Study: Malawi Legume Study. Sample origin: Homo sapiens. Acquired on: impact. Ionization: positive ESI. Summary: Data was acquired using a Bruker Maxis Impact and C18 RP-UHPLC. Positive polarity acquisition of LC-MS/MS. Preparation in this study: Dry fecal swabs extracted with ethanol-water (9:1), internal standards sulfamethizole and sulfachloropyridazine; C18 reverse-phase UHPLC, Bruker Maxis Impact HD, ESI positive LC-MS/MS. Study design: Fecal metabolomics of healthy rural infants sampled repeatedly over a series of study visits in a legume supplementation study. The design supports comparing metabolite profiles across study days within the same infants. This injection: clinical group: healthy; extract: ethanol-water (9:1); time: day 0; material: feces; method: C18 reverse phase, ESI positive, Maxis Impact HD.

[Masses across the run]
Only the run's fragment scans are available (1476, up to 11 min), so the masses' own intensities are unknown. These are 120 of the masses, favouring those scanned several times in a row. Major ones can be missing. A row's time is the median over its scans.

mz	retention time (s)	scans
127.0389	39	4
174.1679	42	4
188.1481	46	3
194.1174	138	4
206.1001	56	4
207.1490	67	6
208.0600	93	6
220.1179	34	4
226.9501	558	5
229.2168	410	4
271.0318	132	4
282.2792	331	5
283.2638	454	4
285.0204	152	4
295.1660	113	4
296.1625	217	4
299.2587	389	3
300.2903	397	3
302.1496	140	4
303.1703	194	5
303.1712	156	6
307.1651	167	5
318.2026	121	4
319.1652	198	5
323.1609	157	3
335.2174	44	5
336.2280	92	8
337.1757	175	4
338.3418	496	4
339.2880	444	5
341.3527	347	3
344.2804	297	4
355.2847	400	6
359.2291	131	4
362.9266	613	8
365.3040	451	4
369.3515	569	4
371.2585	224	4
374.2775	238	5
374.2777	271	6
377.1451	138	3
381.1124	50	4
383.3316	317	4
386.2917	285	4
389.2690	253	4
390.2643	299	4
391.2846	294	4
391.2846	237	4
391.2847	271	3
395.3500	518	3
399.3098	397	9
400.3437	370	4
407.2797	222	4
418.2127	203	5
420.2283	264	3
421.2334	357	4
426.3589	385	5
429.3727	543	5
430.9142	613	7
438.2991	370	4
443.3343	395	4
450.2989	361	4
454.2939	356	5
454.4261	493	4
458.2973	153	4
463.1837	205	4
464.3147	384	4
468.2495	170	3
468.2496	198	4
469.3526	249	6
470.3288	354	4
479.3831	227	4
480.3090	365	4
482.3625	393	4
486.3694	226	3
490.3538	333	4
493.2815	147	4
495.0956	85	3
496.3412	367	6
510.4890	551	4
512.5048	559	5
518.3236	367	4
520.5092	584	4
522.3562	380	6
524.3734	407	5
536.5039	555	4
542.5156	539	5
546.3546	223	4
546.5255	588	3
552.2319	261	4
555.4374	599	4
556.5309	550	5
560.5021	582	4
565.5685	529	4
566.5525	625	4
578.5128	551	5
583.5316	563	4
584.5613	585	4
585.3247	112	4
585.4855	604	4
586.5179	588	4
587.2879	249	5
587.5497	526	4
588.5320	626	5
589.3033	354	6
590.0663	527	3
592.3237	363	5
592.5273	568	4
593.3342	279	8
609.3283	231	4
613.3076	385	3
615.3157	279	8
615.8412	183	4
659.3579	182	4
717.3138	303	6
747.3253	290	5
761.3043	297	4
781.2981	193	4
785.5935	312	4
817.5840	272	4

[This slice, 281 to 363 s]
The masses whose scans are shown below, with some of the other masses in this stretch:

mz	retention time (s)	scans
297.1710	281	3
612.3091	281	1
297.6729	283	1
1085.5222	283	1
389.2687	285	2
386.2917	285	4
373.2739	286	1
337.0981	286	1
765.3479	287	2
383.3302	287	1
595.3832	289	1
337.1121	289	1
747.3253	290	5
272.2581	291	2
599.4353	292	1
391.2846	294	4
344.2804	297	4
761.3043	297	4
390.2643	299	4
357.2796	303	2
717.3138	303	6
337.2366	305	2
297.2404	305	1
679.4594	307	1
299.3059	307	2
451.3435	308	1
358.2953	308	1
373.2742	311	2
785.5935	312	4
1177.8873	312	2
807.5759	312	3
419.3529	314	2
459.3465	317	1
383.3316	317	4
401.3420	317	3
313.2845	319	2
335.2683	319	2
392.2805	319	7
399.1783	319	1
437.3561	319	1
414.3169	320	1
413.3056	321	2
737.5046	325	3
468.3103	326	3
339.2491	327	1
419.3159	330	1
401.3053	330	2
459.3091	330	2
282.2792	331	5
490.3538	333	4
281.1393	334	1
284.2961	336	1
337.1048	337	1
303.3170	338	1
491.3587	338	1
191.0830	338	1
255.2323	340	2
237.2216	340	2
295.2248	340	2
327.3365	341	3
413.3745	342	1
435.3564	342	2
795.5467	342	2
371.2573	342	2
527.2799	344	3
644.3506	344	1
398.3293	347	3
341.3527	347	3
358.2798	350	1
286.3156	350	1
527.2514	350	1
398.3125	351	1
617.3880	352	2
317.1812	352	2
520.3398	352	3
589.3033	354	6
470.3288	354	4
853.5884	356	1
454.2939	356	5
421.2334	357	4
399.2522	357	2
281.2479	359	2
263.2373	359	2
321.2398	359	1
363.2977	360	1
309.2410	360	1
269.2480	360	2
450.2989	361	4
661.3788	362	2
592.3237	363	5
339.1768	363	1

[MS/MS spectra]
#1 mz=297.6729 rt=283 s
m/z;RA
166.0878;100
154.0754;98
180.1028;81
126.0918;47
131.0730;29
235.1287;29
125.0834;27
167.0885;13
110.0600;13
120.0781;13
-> No annotation.

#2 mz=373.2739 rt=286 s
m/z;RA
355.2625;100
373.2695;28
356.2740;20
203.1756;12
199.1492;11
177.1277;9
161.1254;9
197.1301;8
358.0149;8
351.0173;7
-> The ion is C24H37O3+. Class: Steroids and steroid derivatives.
Chance of each structure for C24H40O5 [M+H-2H2O]+: cholic acid, CC(CCC(=O)O)C1CCC2C3C(O)CC4CC(O)CCC4(C)C3CC(O)C12C (10%) | something else (90%)
Peak assignments: m/z 177.1277 C12H17O+ | m/z 355.2625 C24H35O2+ | m/z 373.2695 precursor

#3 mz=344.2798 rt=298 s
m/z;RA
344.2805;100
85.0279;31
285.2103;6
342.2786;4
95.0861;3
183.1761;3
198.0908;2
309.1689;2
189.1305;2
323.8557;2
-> The ion is C19H38NO4+.
Peak assignments: m/z 85.0279 C4H5O2+ | m/z 95.0861 C7H11+ | m/z 344.2805 precursor

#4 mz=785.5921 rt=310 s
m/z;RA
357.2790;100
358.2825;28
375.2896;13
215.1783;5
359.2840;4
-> The ion is C48H81O8+. Class: Steroids and steroid derivatives.
Peak assignments: m/z 215.1783 C16H23+ | m/z 357.2790 C24H37O2+ | m/z 375.2896 C24H39O3+

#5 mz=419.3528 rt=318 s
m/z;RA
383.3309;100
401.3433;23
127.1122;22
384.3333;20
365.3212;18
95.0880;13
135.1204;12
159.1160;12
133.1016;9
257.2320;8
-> The ion is C27H47O3+. Class: Steroids and steroid derivatives.
Chance of each structure for C27H46O3 [M+H]+: 24S,25-dihydroxycholesterol, CC(CCC(O)C(C)(C)O)C1CCC2C3CC=C4CC(O)CCC4(C)C3CCC12C (14%) | 24,26-dihydroxycholesterol, CC(CO)C(O)CCC(C)C1CCC2C3CC=C4CC(O)CCC4(C)C3CCC12C (8%) | 3alpha,7alpha-Dihydroxy-5beta-cholestan-26-al, CC(C=O)CCCC(C)C1CCC2C3C(O)CC4CC(O)CCC4(C)C3CCC12C (5%) | something else (73%)
Peak assignments: m/z 127.1122 C8H15O+ | m/z 133.1016 C10H13+ | m/z 159.1160 C12H15+ | m/z 365.3212 C27H41+ | m/z 383.3309 C27H43O+

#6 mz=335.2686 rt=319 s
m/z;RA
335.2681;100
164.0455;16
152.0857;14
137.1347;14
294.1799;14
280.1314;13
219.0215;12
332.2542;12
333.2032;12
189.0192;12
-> Best ion formula, uncertain: C18H36N2NaO2+. This ion alone may not settle the call. Much of the strong signal is not assigned to this ion.

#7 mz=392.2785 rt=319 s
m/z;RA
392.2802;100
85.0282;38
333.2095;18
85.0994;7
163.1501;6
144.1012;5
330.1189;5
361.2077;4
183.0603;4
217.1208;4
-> Best ion formula, uncertain: C23H38NO4+. This scan alone may not settle the call.
Chance of each structure for C23H37NO4 [M+H]+: CC1(C)C2CC(NC(=O)C(O)C3CCCC3)C(CC=CCCCC(=O)O)C1C2 (18%) | something else (82%)
Peak assignments: m/z 85.0282 C4H5O2+ | m/z 144.1012 C7H14NO2+ | m/z 392.2802 precursor

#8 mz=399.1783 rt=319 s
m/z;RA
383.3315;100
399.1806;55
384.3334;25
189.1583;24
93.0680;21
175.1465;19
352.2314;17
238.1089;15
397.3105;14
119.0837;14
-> Not annotated.

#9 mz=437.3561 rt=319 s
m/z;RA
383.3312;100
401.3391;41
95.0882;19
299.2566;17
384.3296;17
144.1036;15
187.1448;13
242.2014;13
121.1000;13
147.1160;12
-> Fragments with one fitting formula: 147.1160 C11H15+.

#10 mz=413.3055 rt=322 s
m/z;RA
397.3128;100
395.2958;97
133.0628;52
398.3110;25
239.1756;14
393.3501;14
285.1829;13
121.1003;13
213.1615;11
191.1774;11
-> Best ion formula, uncertain: C27H41O3+.

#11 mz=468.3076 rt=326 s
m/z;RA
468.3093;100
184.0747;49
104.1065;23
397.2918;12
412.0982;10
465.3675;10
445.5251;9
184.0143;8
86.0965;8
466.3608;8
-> Best ion formula, uncertain: C22H47NO7P+.

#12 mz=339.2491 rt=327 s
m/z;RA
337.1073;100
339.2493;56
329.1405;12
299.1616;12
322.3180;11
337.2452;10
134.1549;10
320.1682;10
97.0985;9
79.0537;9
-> Best ion formula, uncertain: C18H36NaO4+. This scan alone may not settle the call. Much of the strong signal is not assigned to this ion.

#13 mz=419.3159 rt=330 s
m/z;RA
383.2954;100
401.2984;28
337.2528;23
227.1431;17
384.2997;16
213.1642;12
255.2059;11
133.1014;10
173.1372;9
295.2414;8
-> The ion is C26H43O4+. Class: Steroids and steroid derivatives.
Chance of each structure for C26H42O4 [M+H]+: CCC1C(=O)C2C3CCC(C(C)CCC(=O)O)C3(C)CCC2C2(C)CCC(O)CC12 (10%) | CC(=O)C1CC(O)CC2CCC3C4CCC(C(C)CCC(=O)O)C4(C)CCC3C21C (6%) | CC(CCCCC(=O)O)C1CCC2C3C(=O)CC4CC(O)CCC4(C)C3CCC12C (in silico) (3%) | something else (81%)
Peak assignments: m/z 133.1014 C10H13+ | m/z 213.1642 C16H21+ | m/z 227.1431 C16H19O+ | m/z 337.2528 C24H33O+ | m/z 383.2954 C26H39O2+

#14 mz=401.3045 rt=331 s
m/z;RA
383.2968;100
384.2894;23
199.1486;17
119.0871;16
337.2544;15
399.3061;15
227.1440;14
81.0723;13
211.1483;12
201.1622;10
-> Best ion formula, uncertain: C26H41O3+.

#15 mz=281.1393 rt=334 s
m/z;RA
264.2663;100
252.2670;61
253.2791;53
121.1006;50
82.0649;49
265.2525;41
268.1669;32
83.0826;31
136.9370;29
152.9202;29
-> Best ion formula, uncertain: C15H21O5+. This scan alone may not settle the call. Much of the strong signal is not assigned to this ion.

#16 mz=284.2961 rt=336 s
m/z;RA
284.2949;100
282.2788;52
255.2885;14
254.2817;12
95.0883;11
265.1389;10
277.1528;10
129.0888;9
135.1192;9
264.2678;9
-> Best ion formula, uncertain: C18H38NO+. This scan alone may not settle the call.

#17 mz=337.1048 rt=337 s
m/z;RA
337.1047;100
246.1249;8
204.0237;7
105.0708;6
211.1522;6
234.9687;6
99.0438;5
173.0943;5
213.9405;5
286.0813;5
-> Best ion formula, uncertain: C18H18NaO5+.

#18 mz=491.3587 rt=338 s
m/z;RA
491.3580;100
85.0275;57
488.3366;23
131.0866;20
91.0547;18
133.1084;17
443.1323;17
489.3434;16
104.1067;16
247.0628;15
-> Fragments with one fitting formula: 104.1067 C5H14NO+, 91.0547 C7H7+.

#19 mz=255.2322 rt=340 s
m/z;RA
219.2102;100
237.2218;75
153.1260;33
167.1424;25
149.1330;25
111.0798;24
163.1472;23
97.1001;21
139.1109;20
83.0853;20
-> The ion is C16H31O2+.
Peak assignments: m/z 83.0853 C6H11+ | m/z 97.1001 C7H13+ | m/z 111.0798 C7H11O+ | m/z 139.1109 C9H15O+ | m/z 167.1424 C11H19O+ | m/z 219.2102 C16H27+ | m/z 237.2218 C16H29O+

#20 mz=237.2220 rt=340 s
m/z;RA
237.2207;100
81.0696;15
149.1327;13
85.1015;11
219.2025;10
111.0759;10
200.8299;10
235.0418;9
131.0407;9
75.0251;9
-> Likely formula C16H28O ([M+H]+, ion C16H29O+).

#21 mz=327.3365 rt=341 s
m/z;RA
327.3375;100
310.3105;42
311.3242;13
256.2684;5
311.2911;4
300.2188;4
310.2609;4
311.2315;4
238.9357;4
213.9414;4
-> Tentatively the lipid FA 16:0 amide of putrescine (C20H42N2O, [M+H]+).
Peak assignments: m/z 310.3105 C20H40NO+ | m/z 327.3375 precursor

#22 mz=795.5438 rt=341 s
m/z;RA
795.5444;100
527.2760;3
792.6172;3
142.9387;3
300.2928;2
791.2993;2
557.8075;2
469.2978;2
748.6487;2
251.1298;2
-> Best ion formula, uncertain: C39H80NaO14+. This ion alone may not settle the call.

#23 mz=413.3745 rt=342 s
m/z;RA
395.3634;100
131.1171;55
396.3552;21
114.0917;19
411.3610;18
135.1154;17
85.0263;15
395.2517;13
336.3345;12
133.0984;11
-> Likely formula C24H48N2O3 ([M+H]+, ion C24H49N2O3+).
Peak assignments: m/z 114.0917 C6H12NO+ | m/z 131.1171 C6H15N2O+ | m/z 395.3634 C24H47N2O2+

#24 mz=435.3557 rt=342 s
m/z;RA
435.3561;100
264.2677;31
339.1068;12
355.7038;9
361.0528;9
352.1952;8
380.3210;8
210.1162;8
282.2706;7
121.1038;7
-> Appears at about the same time as scan 23, and the two masses fit one molecule, C24H48N2O3, as [M+H]+ there and [M+Na]+ here. So this ion is probably C24H48N2NaO3+.

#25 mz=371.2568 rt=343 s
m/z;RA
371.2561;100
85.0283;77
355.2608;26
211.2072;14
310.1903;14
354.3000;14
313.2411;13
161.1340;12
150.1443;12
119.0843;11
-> Best ion formula, uncertain: C24H35O3+. This scan alone may not settle the call.

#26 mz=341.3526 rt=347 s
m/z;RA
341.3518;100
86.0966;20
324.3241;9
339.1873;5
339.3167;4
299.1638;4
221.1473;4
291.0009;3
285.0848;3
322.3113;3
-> Best ion formula, uncertain: C21H45N2O+.

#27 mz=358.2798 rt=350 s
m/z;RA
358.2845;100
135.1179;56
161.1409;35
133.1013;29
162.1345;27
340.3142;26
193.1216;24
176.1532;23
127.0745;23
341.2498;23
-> Fragments with one fitting formula: 133.1013 C10H13+.

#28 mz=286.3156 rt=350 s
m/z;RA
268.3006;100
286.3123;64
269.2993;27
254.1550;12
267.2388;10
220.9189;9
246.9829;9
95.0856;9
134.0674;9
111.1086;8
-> No confident match or formula.

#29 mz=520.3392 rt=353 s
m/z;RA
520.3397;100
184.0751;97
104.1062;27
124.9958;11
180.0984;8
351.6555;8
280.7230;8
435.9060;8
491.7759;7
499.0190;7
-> Likely formula C26H50NO7P ([M+H]+, ion C26H51NO7P+).
Peak assignments: m/z 104.1062 C5H14NO+ | m/z 184.0751 C12H10NO+ | m/z 520.3397 precursor

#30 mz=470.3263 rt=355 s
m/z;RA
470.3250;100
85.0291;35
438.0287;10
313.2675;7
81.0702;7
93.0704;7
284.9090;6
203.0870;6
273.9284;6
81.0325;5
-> Best ion formula, uncertain: C29H44NO4+. This scan alone may not settle the call.

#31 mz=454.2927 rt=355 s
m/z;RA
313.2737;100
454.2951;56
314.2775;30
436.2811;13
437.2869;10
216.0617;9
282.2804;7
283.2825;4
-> Lipid: LPE 16:0 (C21H44NO7P, [M+H]+). Branching and the place of the chain on the backbone are not determined.
Peak assignments: m/z 313.2737 C19H37O3+ | m/z 436.2811 C21H43NO6P+ | m/z 454.2951 precursor

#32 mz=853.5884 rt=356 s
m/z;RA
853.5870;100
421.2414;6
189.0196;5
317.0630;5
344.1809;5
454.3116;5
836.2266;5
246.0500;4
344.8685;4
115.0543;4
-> Best ion formula, uncertain: C42H86NaO15+. This ion alone may not settle the call.

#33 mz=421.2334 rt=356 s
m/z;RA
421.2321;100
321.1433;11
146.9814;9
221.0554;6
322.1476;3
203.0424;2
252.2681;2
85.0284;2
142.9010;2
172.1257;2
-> Tentatively Tri(butoxyethyl)phosphate, CCCCOCCOP(=O)(OCCOCCCC)OCCOCCCC (C18H39O7P, [M+Na]+).
Chance of each structure for C18H39O7P [M+Na]+: Tri(butoxyethyl)phosphate, CCCCOCCOP(=O)(OCCOCCCC)OCCOCCCC (63%) | something else (37%)
Peak assignments: m/z 85.0284 C4H5O2+ | m/z 146.9814 C2H5NaO4P+ | m/z 221.0554 C6H15NaO5P+ | m/z 321.1433 C12H27NaO6P+ | m/z 421.2321 precursor

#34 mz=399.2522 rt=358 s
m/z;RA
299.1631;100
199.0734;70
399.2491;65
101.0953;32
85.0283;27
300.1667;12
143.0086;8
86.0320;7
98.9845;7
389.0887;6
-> Comes out with scan 33, and the two masses fit one molecule, C18H39O7P, as [M+Na]+ there and [M+H]+ here. So this ion is probably C18H40O7P+.
Peak assignments: m/z 85.0283 C4H5O2+ | m/z 98.9845 H4O4P+ | m/z 101.0953 C6H13O+ | m/z 199.0734 C6H16O5P+ | m/z 399.2491 precursor

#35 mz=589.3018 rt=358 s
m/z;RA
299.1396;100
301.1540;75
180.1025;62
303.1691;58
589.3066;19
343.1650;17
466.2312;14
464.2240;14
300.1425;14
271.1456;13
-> Likely formula C33H40N4O6 ([M+H]+, ion C33H41N4O6+). Class: Tetrapyrroles and derivatives.
Peak assignments: m/z 180.1025 C10H14NO2+ | m/z 299.1396 C17H19N2O3+ | m/z 301.1540 C17H21N2O3+ | m/z 303.1691 C17H23N2O3+ | m/z 343.1650 C19H23N2O4+ | m/z 466.2312 C26H32N3O5+ | m/z 589.3066 precursor

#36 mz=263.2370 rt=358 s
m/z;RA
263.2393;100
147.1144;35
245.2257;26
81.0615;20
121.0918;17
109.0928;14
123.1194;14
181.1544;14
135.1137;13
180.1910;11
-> Losses from the precursor: H2O to 245.2257.

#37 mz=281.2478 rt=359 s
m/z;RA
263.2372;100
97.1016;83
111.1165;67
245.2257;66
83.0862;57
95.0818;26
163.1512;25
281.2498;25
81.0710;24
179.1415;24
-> The ion is C18H33O2+. This scan alone may not settle the call.
Peak assignments: m/z 83.0862 C6H11+ | m/z 97.1016 C7H13+ | m/z 111.1165 C8H15+ | m/z 245.2257 C18H29+ | m/z 263.2372 C18H31O+ | m/z 281.2498 precursor

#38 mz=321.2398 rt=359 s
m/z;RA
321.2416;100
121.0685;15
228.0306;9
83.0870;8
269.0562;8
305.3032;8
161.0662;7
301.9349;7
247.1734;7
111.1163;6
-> Fragments with one fitting formula: 111.1163 C8H15+.

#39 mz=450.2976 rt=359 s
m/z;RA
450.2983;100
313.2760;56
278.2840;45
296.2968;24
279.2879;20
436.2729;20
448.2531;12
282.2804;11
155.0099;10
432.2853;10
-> Best ion formula, uncertain: C22H45NO6P+.

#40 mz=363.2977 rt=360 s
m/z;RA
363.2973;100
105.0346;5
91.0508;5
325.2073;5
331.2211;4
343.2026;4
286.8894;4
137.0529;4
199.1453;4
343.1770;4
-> The ion is C20H40N2NaO2+. This ion alone may not settle the call.

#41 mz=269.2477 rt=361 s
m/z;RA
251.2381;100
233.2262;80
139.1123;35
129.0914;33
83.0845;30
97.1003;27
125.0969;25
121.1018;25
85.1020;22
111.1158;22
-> The ion is C17H33O2+.

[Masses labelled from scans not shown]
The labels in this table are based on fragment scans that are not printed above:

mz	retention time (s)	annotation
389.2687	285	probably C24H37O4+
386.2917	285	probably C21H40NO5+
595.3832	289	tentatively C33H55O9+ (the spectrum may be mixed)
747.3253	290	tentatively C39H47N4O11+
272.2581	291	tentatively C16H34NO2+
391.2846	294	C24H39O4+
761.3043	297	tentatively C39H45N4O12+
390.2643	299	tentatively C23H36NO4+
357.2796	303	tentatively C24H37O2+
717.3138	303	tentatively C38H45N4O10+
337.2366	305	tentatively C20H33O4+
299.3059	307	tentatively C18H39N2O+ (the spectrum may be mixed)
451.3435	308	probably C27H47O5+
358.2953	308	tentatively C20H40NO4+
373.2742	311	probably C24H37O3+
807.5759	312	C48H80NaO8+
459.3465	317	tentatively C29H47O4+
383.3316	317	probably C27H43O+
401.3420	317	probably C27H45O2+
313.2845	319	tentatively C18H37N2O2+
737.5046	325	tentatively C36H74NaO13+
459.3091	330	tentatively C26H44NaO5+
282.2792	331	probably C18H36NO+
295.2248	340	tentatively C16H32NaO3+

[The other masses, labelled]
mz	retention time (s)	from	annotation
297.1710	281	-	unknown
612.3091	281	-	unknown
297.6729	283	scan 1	unknown
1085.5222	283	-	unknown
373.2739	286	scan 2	C24H37O3+
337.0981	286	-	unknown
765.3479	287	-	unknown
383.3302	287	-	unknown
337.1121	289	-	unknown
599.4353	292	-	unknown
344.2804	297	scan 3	C19H38NO4+
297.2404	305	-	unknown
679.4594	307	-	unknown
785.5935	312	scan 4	C48H81O8+
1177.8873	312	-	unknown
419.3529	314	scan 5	C27H47O3+
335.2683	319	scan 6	tentatively C18H36N2NaO2+ (the spectrum may be mixed)
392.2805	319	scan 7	tentatively C23H38NO4+
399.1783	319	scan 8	unknown
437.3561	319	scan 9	unknown
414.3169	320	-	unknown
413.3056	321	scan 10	tentatively C27H41O3+
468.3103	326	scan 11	tentatively C22H47NO7P+
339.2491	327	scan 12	tentatively C18H36NaO4+ (the spectrum may be mixed)
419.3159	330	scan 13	C26H43O4+
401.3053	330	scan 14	tentatively C26H41O3+
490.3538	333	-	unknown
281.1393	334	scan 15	tentatively C15H21O5+ (the spectrum may be mixed)
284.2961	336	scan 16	tentatively C18H38NO+
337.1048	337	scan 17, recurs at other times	tentatively C18H18NaO5+ (perhaps background, or a peak's tail)
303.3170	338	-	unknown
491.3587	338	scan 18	unknown
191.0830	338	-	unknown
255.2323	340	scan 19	C16H31O2+
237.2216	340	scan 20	probably C16H28O [M+H]+
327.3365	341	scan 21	tentatively FA 16:0 amide of putrescine, C20H42N2O [M+H]+
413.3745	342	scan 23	probably C24H48N2O3 [M+H]+
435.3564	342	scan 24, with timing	probably [M+Na]+ of the molecule that gives 413.3745 (C24H48N2O3)
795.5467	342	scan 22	tentatively C39H80NaO14+
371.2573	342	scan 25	tentatively C24H35O3+
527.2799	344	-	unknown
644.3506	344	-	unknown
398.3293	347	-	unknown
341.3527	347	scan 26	tentatively C21H45N2O+
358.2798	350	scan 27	unknown
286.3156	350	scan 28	unknown
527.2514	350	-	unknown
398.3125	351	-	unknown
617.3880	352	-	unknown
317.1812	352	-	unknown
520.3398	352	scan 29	probably C26H50NO7P [M+H]+
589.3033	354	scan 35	probably C33H40N4O6 [M+H]+
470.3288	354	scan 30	tentatively C29H44NO4+
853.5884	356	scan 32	tentatively C42H86NaO15+
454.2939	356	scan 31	LPE 16:0, C21H44NO7P [M+H]+
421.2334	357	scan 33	tentatively Tri(butoxyethyl)phosphate, C18H39O7P [M+Na]+, usually a lab contaminant
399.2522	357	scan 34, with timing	probably [M+H]+ of the molecule that gives 421.2334 (tentatively Tri(butoxyethyl)phosphate), usually a lab contaminant
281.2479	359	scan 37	probably C18H33O2+
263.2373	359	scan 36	unknown
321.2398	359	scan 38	unknown
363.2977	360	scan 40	probably C20H40N2NaO2+
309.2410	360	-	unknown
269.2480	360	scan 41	probably C17H33O2+
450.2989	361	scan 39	tentatively C22H45NO6P+
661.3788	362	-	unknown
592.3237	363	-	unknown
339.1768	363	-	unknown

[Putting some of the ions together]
- At 342 s, 2 masses probably come from one molecule, C24H48N2O3: 413.3745 [M+H]+ and 435.3564 [M+Na]+.
- At 357 s, 2 masses probably come from one molecule, tentatively Tri(butoxyethyl)phosphate (C18H39O7P), usually a lab contaminant: 421.2334 [M+Na]+ and 399.2522 [M+H]+.